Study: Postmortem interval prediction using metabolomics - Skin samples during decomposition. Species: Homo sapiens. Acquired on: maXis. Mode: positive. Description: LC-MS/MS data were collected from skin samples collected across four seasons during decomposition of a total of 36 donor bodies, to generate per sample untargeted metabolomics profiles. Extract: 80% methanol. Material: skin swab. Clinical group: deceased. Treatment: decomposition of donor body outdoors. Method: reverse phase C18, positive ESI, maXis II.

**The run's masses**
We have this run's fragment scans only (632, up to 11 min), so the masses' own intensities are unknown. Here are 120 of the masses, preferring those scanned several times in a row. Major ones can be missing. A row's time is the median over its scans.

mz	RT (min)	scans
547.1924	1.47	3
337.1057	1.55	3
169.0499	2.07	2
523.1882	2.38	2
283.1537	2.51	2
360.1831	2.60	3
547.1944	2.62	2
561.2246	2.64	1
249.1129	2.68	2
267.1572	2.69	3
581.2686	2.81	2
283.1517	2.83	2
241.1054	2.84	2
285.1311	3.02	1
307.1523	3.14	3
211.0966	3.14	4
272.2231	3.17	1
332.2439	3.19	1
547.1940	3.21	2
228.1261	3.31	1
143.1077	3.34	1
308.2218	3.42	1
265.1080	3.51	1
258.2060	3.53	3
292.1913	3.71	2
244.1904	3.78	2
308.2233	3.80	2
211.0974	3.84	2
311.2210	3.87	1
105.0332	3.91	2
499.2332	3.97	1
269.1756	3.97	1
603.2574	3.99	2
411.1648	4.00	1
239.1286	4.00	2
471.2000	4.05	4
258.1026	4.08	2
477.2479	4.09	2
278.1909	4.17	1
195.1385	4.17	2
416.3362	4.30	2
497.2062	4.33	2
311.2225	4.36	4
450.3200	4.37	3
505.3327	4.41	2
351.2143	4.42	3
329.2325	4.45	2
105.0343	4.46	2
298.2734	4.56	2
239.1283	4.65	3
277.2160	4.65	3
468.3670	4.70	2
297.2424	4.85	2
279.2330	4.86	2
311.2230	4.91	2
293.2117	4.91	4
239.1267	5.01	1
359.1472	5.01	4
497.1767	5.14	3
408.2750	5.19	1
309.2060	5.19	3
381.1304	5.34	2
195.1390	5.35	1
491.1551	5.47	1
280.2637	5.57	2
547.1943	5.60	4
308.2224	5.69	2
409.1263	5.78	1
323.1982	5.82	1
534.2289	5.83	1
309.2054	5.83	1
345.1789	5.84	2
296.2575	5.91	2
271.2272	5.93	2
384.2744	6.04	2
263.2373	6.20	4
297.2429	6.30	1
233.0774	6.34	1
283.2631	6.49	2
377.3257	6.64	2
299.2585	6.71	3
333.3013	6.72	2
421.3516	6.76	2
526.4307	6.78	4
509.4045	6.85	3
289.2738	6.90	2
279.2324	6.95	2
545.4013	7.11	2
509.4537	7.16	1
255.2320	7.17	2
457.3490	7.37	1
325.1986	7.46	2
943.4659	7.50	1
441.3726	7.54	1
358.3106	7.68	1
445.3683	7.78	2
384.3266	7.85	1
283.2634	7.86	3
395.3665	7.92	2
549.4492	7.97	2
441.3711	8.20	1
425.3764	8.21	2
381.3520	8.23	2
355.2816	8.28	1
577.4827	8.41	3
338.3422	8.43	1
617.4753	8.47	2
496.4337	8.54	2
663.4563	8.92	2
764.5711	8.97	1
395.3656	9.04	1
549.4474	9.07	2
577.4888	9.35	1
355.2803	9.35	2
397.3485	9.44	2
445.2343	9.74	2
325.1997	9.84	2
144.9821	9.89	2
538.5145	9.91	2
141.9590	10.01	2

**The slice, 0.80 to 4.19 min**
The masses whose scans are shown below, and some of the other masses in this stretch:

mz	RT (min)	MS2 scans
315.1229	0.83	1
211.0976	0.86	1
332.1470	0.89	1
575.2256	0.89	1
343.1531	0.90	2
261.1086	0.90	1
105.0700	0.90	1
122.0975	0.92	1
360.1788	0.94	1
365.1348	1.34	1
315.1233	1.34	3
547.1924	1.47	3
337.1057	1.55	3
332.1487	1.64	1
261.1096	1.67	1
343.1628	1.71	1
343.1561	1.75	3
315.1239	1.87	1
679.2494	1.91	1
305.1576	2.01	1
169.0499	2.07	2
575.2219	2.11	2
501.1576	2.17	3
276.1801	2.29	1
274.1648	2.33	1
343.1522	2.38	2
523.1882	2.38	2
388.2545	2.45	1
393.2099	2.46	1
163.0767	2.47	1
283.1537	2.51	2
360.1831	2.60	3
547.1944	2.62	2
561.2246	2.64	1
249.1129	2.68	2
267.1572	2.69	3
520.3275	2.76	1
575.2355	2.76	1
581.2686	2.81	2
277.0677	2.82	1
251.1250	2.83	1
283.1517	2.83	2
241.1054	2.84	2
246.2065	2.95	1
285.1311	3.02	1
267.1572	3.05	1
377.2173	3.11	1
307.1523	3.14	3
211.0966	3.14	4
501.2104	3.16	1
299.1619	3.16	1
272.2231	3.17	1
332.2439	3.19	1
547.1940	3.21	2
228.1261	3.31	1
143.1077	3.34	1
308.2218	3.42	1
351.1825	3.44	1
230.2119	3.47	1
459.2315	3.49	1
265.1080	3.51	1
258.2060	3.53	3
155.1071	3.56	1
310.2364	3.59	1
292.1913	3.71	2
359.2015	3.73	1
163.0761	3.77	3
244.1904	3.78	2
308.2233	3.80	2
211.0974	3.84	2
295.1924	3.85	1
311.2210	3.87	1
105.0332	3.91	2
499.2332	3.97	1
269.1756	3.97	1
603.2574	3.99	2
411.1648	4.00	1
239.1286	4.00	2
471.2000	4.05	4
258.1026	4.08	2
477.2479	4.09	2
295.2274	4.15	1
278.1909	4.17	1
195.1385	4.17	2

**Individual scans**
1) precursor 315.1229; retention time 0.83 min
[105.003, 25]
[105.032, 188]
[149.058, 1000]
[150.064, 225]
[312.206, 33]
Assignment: [M+H]+ of C18H18O5, probably Diethylene glycol dibenzoate, O=C(OCCOCCOC(=O)c1ccccc1)c1ccccc1. A better scan would help confirm this. (p = 0.87).
Structure candidates for C18H18O5 [M+H]+, most likely first: Diethylene glycol dibenzoate, O=C(OCCOCCOC(=O)c1ccccc1)c1ccccc1, p=87% | not listed, p=13%
Assigned peaks: 149.058: C9H9O2+ loss of C9H10O3 | 105.032: C7H5O+ benzoyl

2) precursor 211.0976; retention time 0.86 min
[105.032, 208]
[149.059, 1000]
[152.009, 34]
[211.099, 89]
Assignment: [M+H]+ of C11H14O4, probably 2-(2-Hydroxyethoxy)ethyl benzoate, O=C(OCCOCCO)c1ccccc1. (p = 0.71).
Structure candidates for C11H14O4 [M+H]+, most likely first: 2-(2-Hydroxyethoxy)ethyl benzoate, O=C(OCCOCCO)c1ccccc1, p=71% | not listed, p=29%
Assigned peaks: 211.099: C11H15O4+ (precursor) | 149.059: C9H9O2+ loss of C2H6O2 | 105.032: C7H5O+ benzoyl

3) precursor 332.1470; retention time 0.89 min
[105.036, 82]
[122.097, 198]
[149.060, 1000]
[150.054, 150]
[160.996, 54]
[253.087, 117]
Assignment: [M+NH4]+ of C18H18O5, probably Diethylene glycol dibenzoate, O=C(OCCOCCOC(=O)c1ccccc1)c1ccccc1. (p = 0.82).
Structure candidates for C18H18O5 [M+NH4]+, most likely first: Diethylene glycol dibenzoate, O=C(OCCOCCOC(=O)c1ccccc1)c1ccccc1, p=82% | not listed, p=18%
Assigned peaks: 253.087: C16H13O3+ | 150.054: C8H8NO2+ loss of C10H14O3 | 149.060: C9H9O2+ loss of C9H13NO3

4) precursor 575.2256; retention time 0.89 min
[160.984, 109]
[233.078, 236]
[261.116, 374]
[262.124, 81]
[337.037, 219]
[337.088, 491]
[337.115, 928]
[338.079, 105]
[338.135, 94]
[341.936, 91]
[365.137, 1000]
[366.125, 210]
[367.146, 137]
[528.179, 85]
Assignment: C31H36NaO9+; most likely C31H36O9 as [M+Na]+. No structure assigned. A better scan would help confirm this. (p = 0.73).
Assigned peaks: 337.088: C14H18NaO8+ | 233.078: C11H14NaO4+

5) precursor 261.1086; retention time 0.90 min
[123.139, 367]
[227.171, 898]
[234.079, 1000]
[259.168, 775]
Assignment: Ion formula probably C15H17O4+. A better scan would help confirm this.

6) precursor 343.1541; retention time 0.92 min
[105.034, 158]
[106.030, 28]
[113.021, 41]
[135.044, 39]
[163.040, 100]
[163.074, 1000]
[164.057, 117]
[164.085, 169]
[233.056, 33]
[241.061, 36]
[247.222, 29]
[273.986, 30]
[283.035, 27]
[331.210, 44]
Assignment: Tentatively Di(propylene glycol) dibenzoate, CC(COCC(C)OC(=O)c1ccccc1)OC(=O)c1ccccc1 (C20H22O5, [M+H]+). A better scan would help confirm this. (p = 0.53).
Structure candidates for C20H22O5 [M+H]+, most likely first: Di(propylene glycol) dibenzoate, CC(COCC(C)OC(=O)c1ccccc1)OC(=O)c1ccccc1, p=53% | 2-(2-benzoyloxypropoxy)propyl benzoate, CC(COC(=O)c1ccccc1)OCC(C)OC(=O)c1ccccc1, p=9% | 3-(3-benzoyloxypropoxy)propyl benzoate, O=C(OCCCOCCCOC(=O)c1ccccc1)c1ccccc1, p=8% | 3-(2-benzoyloxypropoxy)propyl benzoate, CC(COCCCOC(=O)c1ccccc1)OC(=O)c1ccccc1, p=5% | not listed, p=25%
Assigned peaks: 163.074: C10H11O2+ loss of C10H12O3 | 163.040: C9H7O3+ loss of C11H16O2 | 105.034: C7H5O+

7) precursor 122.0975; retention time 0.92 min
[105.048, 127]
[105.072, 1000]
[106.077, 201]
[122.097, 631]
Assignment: Ion formula C8H12N+; adduct and structure open. A better scan would help confirm this.

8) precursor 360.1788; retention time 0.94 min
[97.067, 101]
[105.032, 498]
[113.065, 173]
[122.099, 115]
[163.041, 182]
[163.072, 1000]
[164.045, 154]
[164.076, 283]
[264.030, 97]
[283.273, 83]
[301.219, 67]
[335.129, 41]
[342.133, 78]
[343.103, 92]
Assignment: Ion formula C20H26NO5+; adduct and structure open. A better scan would help confirm this. Some main peaks are unassigned, so the spectrum may be mixed.

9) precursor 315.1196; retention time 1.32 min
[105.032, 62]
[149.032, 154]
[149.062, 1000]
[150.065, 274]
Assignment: Ion formula probably C18H19O5+. A better scan would help confirm this. Some main peaks are unassigned, so the spectrum may be mixed.

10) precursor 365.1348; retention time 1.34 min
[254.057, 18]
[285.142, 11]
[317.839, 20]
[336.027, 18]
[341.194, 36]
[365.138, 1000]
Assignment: Ion formula probably C20H22NaO5+. A better scan would help confirm this.

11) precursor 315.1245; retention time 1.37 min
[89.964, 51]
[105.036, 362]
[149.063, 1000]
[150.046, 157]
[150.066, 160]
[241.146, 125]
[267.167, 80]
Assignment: Ion formula C18H19O5+; adduct and structure open. A better scan would help confirm this. Some main peaks are unassigned, so the spectrum may be mixed.

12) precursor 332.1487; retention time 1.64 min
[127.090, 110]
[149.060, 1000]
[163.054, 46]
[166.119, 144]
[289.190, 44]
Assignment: Ion formula probably C18H22NO5+. (p = 0.79).
Assigned peaks: 163.054: C13H7+ | 149.060: C9H9O2+ loss of C9H13NO3

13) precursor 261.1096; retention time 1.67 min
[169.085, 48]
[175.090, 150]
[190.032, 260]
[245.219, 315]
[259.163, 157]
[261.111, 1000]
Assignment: Ion formula probably C15H17O4+. A better scan would help confirm this.

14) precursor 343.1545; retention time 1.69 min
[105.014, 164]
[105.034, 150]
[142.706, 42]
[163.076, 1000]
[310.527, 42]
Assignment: Tentatively Di(propylene glycol) dibenzoate, CC(COCC(C)OC(=O)c1ccccc1)OC(=O)c1ccccc1 (C20H22O5, [M+H]+). A better scan would help confirm this. (p = 0.54).
Structure candidates for C20H22O5 [M+H]+, most likely first: Di(propylene glycol) dibenzoate, CC(COCC(C)OC(=O)c1ccccc1)OC(=O)c1ccccc1, p=54% | 2-(2-benzoyloxypropoxy)propyl benzoate, CC(COC(=O)c1ccccc1)OCC(C)OC(=O)c1ccccc1, p=18% | 3-(3-benzoyloxypropoxy)propyl benzoate, O=C(OCCCOCCCOC(=O)c1ccccc1)c1ccccc1, p=6% | 2-(1-benzoyloxypropan-2-yloxy)propyl benzoate, CC(COC(=O)c1ccccc1)OC(C)COC(=O)c1ccccc1, p=6% | not listed, p=16%
Assigned peaks: 163.076: C10H11O2+ loss of C10H12O3 | 105.034: C7H5O+

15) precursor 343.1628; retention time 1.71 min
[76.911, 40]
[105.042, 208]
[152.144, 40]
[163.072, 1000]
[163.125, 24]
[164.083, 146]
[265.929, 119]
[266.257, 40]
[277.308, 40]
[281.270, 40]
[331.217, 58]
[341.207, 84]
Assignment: Tentative formulas, best first: C19H23N2O4+ 0.25. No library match.

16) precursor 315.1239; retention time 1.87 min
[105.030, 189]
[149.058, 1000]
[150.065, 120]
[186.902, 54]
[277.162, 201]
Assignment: Ion formula C18H19O5+; adduct and structure open. A better scan would help confirm this. Some main peaks are unassigned, so the spectrum may be mixed.

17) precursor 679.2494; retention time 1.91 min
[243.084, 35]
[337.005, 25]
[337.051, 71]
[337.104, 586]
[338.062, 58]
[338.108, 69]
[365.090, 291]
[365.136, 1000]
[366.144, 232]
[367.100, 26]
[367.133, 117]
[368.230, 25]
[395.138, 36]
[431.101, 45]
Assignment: Ion formula probably C35H35N8O5S+. A better scan would help confirm this. (p = 0.53).
Structure candidates for C35H34N8O5S [M+H]+, most likely first: [C-]#[N+]C(=Cc1cc2c(s1)-c1ccc(N(C)CCOC(=O)NCc3ccc(COc4nc(N)nc5nc[nH]c45)cc3)cc1C2(C)C)C(=O)OC, p=16% | COC(=O)C(C#N)=Cc1cc2c(s1)-c1ccc(N(C)CCOC(=O)NCc3ccc(COc4nc(N)nc5nc[nH]c45)cc3)cc1C2(C)C, p=5% | not listed, p=79%

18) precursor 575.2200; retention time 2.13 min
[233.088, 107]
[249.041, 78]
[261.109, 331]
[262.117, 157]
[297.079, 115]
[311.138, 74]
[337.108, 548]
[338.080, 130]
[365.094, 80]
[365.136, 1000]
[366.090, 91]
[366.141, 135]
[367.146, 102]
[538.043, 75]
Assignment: C31H36NaO9+; most likely C31H36O9 as [M+Na]+. No structure assigned. (p = 0.73).
Assigned peaks: 311.138: C21H20NaO+ | 297.079: C17H13O5+ | 261.109: C13H18NaO4+ | 249.041: C12H9O6+

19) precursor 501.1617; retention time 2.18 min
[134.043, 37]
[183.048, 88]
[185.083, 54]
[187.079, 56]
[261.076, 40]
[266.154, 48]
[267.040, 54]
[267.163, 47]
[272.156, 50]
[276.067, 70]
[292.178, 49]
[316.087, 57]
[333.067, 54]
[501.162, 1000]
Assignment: Ion formula probably C20H30NaO13+. Another ion of the same compound would help confirm this. (p = 0.65).
Assigned peaks: 501.162: C20H30NaO13+ (precursor) | 333.067: C9H17O13+ loss of C11H13Na | 261.076: C14H13O5+ | 185.083: C9H13O4+ | 183.048: C5H11O7+

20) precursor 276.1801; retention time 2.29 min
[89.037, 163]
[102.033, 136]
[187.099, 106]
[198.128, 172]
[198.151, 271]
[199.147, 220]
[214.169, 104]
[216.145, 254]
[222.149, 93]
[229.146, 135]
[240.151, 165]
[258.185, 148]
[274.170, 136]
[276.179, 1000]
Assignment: Ion formula C13H26NO5+; adduct and structure open. A better scan would help confirm this.

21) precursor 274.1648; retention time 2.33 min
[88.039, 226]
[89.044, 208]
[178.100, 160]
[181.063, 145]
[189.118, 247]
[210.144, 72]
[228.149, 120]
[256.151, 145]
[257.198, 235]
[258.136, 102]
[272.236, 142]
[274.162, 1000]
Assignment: Ion formula probably C13H24NO5+. A better scan would help confirm this.

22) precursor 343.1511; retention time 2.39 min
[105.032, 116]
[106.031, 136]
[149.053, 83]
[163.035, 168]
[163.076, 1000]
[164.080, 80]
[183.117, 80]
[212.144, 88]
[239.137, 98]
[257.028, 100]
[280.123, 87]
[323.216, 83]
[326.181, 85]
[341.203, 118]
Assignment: [M+H]+ of C20H22O5, probably Di(propylene glycol) dibenzoate, CC(COCC(C)OC(=O)c1ccccc1)OC(=O)c1ccccc1. (p = 0.81).
Structure candidates for C20H22O5 [M+H]+, most likely first: Di(propylene glycol) dibenzoate, CC(COCC(C)OC(=O)c1ccccc1)OC(=O)c1ccccc1, p=81% | not listed, p=19%
Assigned peaks: 183.117: C14H15+ loss of C6H8O5 | 163.076: C10H11O2+ loss of C10H12O3

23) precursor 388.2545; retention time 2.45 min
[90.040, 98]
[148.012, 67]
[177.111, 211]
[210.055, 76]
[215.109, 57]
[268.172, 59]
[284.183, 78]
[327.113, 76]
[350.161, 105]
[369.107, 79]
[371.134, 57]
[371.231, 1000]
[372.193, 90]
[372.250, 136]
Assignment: Ion formula probably C16H38NO9+. Another ion of the same compound would help confirm this. (p = 0.75).
Assigned peaks: 371.231: C16H35O9+ loss of NH3 | 284.183: C15H26NO4+ | 177.111: C8H17O4+

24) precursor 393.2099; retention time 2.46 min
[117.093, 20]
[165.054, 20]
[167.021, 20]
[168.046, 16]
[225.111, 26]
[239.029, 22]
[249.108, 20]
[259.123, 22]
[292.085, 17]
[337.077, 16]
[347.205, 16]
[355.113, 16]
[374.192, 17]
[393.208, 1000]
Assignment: Ion formula probably C16H34NaO9+. Another ion of the same compound would help confirm this.

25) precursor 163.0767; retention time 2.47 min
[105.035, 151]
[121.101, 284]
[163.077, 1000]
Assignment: Ion formula C10H11O2+; adduct and structure open. A better scan would help confirm this.

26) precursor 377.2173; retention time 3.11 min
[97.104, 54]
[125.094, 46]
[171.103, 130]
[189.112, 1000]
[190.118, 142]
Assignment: Ion formula C18H33O8+; adduct and structure open. (p = 1.00). Class: Fatty Acyls.
Assigned peaks: 189.112: C9H17O4+ loss of C9H16O4 | 171.103: C9H15O3+

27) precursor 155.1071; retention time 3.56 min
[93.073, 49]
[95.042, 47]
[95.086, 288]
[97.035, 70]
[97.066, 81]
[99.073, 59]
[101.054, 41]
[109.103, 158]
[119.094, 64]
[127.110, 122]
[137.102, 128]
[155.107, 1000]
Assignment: Ion formula C9H15O2+; adduct and structure open. (p = 0.95).
Structure candidates for C9H14O2 [M+H]+, most likely first: 2-(2,2-dimethyl-5-oxocyclopentyl)acetaldehyde, CC1(C)CCC(=O)C1CC=O, p=6% | CC1=C(O)C(=O)CC(C)(C)C1, p=5% | 3,5,5-Trimethyl-1,2-cyclohexanedione, CC1CC(C)(C)CC(=O)C1=O, p=3% | not listed, p=86%
Assigned peaks: 155.107: C9H15O2+ (precursor) | 127.110: C8H15O+ loss of CO | 109.103: C8H13+ loss of CH2O2 | 97.066: C6H9O+ loss of C3H6O | 95.086: C7H11+ loss of C2H4O2

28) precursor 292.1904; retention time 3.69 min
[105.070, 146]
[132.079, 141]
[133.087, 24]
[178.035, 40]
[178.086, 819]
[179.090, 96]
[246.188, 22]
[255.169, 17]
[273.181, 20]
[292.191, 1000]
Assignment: C17H26NO3+; most likely C17H25NO3 as [M+H]+. No structure assigned. (p = 0.88). Class: Carboxylic acids and derivatives.
Structure candidates for C17H25NO3 [M+H]+, most likely first: CCCCCC(=O)CC(NCCc1ccccc1)C(=O)O (in silico), p=18% | not listed, p=82%
Assigned peaks: 292.191: C17H26NO3+ (precursor) | 178.086: C10H12NO2+ loss of C7H14O | 105.070: C8H9+ loss of C9H17NO3

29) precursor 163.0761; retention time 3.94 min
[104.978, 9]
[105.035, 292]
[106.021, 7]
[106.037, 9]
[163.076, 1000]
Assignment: Ion formula C10H11O2+; adduct and structure open. Possibly formed in the source. (p = 1.00).
Assigned peaks: 163.076: C10H11O2+ (precursor) | 105.035: C7H5O+ loss of C3H6O

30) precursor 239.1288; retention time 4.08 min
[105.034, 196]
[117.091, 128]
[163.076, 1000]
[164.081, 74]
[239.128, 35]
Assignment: C13H19O4+; most likely C13H18O4 as [M+H]+. No structure assigned. (p = 1.00). Class: Benzene and substituted derivatives.
Assigned peaks: 239.128: C13H19O4+ (precursor) | 163.076: C10H11O2+ loss of C3H8O2 | 117.091: C6H13O2+ loss of C7H6O2 | 105.034: C7H5O+ loss of C6H14O3

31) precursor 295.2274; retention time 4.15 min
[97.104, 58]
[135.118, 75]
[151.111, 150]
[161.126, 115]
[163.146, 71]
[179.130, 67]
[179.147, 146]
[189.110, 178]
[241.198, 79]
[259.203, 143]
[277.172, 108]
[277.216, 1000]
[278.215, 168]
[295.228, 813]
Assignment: Ion formula C18H31O3+; adduct and structure open. (p = 0.98).
Assigned peaks: 295.228: C18H31O3+ (precursor) | 277.216: C18H29O2+ loss of H2O | 259.203: C18H27O+ loss of 2 H2O | 151.111: C10H15O+ loss of C8H16O2 | 135.118: C10H15+ loss of C8H16O3

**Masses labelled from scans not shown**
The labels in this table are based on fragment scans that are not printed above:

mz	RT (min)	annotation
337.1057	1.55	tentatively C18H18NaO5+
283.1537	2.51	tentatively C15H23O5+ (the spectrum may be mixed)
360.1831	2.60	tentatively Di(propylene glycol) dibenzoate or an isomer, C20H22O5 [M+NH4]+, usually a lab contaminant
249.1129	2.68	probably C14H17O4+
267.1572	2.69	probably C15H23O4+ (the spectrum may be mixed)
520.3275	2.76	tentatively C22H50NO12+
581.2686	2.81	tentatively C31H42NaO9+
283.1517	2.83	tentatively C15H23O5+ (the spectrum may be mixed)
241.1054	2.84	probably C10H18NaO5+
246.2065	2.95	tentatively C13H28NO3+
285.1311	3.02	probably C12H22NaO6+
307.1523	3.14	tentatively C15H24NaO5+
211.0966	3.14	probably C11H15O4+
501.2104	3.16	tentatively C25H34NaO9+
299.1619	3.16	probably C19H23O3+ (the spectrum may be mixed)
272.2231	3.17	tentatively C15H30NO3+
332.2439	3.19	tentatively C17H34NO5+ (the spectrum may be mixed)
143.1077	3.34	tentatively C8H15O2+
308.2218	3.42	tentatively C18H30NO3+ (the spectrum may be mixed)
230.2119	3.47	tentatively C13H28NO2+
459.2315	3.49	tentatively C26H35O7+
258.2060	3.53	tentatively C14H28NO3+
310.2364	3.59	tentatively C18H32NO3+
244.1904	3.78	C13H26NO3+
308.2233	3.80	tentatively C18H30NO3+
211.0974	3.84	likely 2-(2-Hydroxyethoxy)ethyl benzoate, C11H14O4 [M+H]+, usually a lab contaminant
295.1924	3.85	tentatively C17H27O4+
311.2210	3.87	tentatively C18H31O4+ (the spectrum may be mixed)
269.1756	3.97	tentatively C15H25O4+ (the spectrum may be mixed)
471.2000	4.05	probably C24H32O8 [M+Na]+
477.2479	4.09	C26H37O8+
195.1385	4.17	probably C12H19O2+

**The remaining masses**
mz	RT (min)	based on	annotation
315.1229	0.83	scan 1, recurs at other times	likely Diethylene glycol dibenzoate, C18H18O5 [M+H]+, usually a lab contaminant (perhaps background, or a peak's tail)
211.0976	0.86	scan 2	likely 2-(2-Hydroxyethoxy)ethyl benzoate, C11H14O4 [M+H]+, usually a lab contaminant
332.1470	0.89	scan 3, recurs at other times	likely Diethylene glycol dibenzoate, C18H18O5 [M+NH4]+, usually a lab contaminant (perhaps background, or a peak's tail)
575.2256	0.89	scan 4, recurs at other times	probably C31H36O9 [M+Na]+ (perhaps background, or a peak's tail)
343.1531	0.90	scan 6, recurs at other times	tentatively Di(propylene glycol) dibenzoate, C20H22O5 [M+H]+, usually a lab contaminant (perhaps background, or a peak's tail)
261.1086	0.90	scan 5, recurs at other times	tentatively C15H17O4+ (perhaps background, or a peak's tail)
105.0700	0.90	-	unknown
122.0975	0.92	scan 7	probably C8H12N+
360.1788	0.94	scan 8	probably C20H26NO5+ (the spectrum may be mixed)
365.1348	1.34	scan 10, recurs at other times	tentatively C20H22NaO5+ (perhaps background, or a peak's tail)
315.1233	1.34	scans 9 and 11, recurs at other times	tentatively C18H19O5+ (the spectrum may be mixed) (perhaps background, or a peak's tail)
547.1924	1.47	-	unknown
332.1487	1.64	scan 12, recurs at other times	tentatively C18H22NO5+ (perhaps background, or a peak's tail)
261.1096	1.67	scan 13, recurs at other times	tentatively C15H17O4+ (perhaps background, or a peak's tail)
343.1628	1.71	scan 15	unknown
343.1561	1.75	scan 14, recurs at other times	tentatively Di(propylene glycol) dibenzoate, C20H22O5 [M+H]+, usually a lab contaminant (perhaps background, or a peak's tail)
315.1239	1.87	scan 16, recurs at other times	probably C18H19O5+ (the spectrum may be mixed) (perhaps background, or a peak's tail)
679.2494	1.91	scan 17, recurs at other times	tentatively C35H35N8O5S+ (perhaps background, or a peak's tail)
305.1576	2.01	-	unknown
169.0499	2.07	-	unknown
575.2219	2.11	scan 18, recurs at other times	probably C31H36O9 [M+Na]+ (perhaps background, or a peak's tail)
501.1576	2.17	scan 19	tentatively C20H30NaO13+
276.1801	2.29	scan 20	probably C13H26NO5+
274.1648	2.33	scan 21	tentatively C13H24NO5+
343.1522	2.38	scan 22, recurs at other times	likely Di(propylene glycol) dibenzoate, C20H22O5 [M+H]+, usually a lab contaminant (perhaps background, or a peak's tail)
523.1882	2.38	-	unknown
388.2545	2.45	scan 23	tentatively C16H38NO9+
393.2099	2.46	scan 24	tentatively C16H34NaO9+
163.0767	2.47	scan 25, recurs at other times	probably C10H11O2+ (perhaps background, or a peak's tail)
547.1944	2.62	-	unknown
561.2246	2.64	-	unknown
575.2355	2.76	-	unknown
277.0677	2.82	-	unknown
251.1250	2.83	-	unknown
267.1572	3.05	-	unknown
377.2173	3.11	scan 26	C18H33O8+
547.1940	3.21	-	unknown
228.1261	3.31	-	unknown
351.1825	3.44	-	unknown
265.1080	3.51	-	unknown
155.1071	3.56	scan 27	C9H15O2+
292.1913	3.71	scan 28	probably C17H25NO3 [M+H]+
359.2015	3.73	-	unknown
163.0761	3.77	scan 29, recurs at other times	C10H11O2+ (perhaps background, or a peak's tail)
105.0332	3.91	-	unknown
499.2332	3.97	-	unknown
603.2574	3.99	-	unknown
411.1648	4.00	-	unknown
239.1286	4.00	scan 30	probably C13H18O4 [M+H]+
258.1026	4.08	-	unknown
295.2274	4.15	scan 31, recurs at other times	C18H31O3+ (perhaps background, or a peak's tail)
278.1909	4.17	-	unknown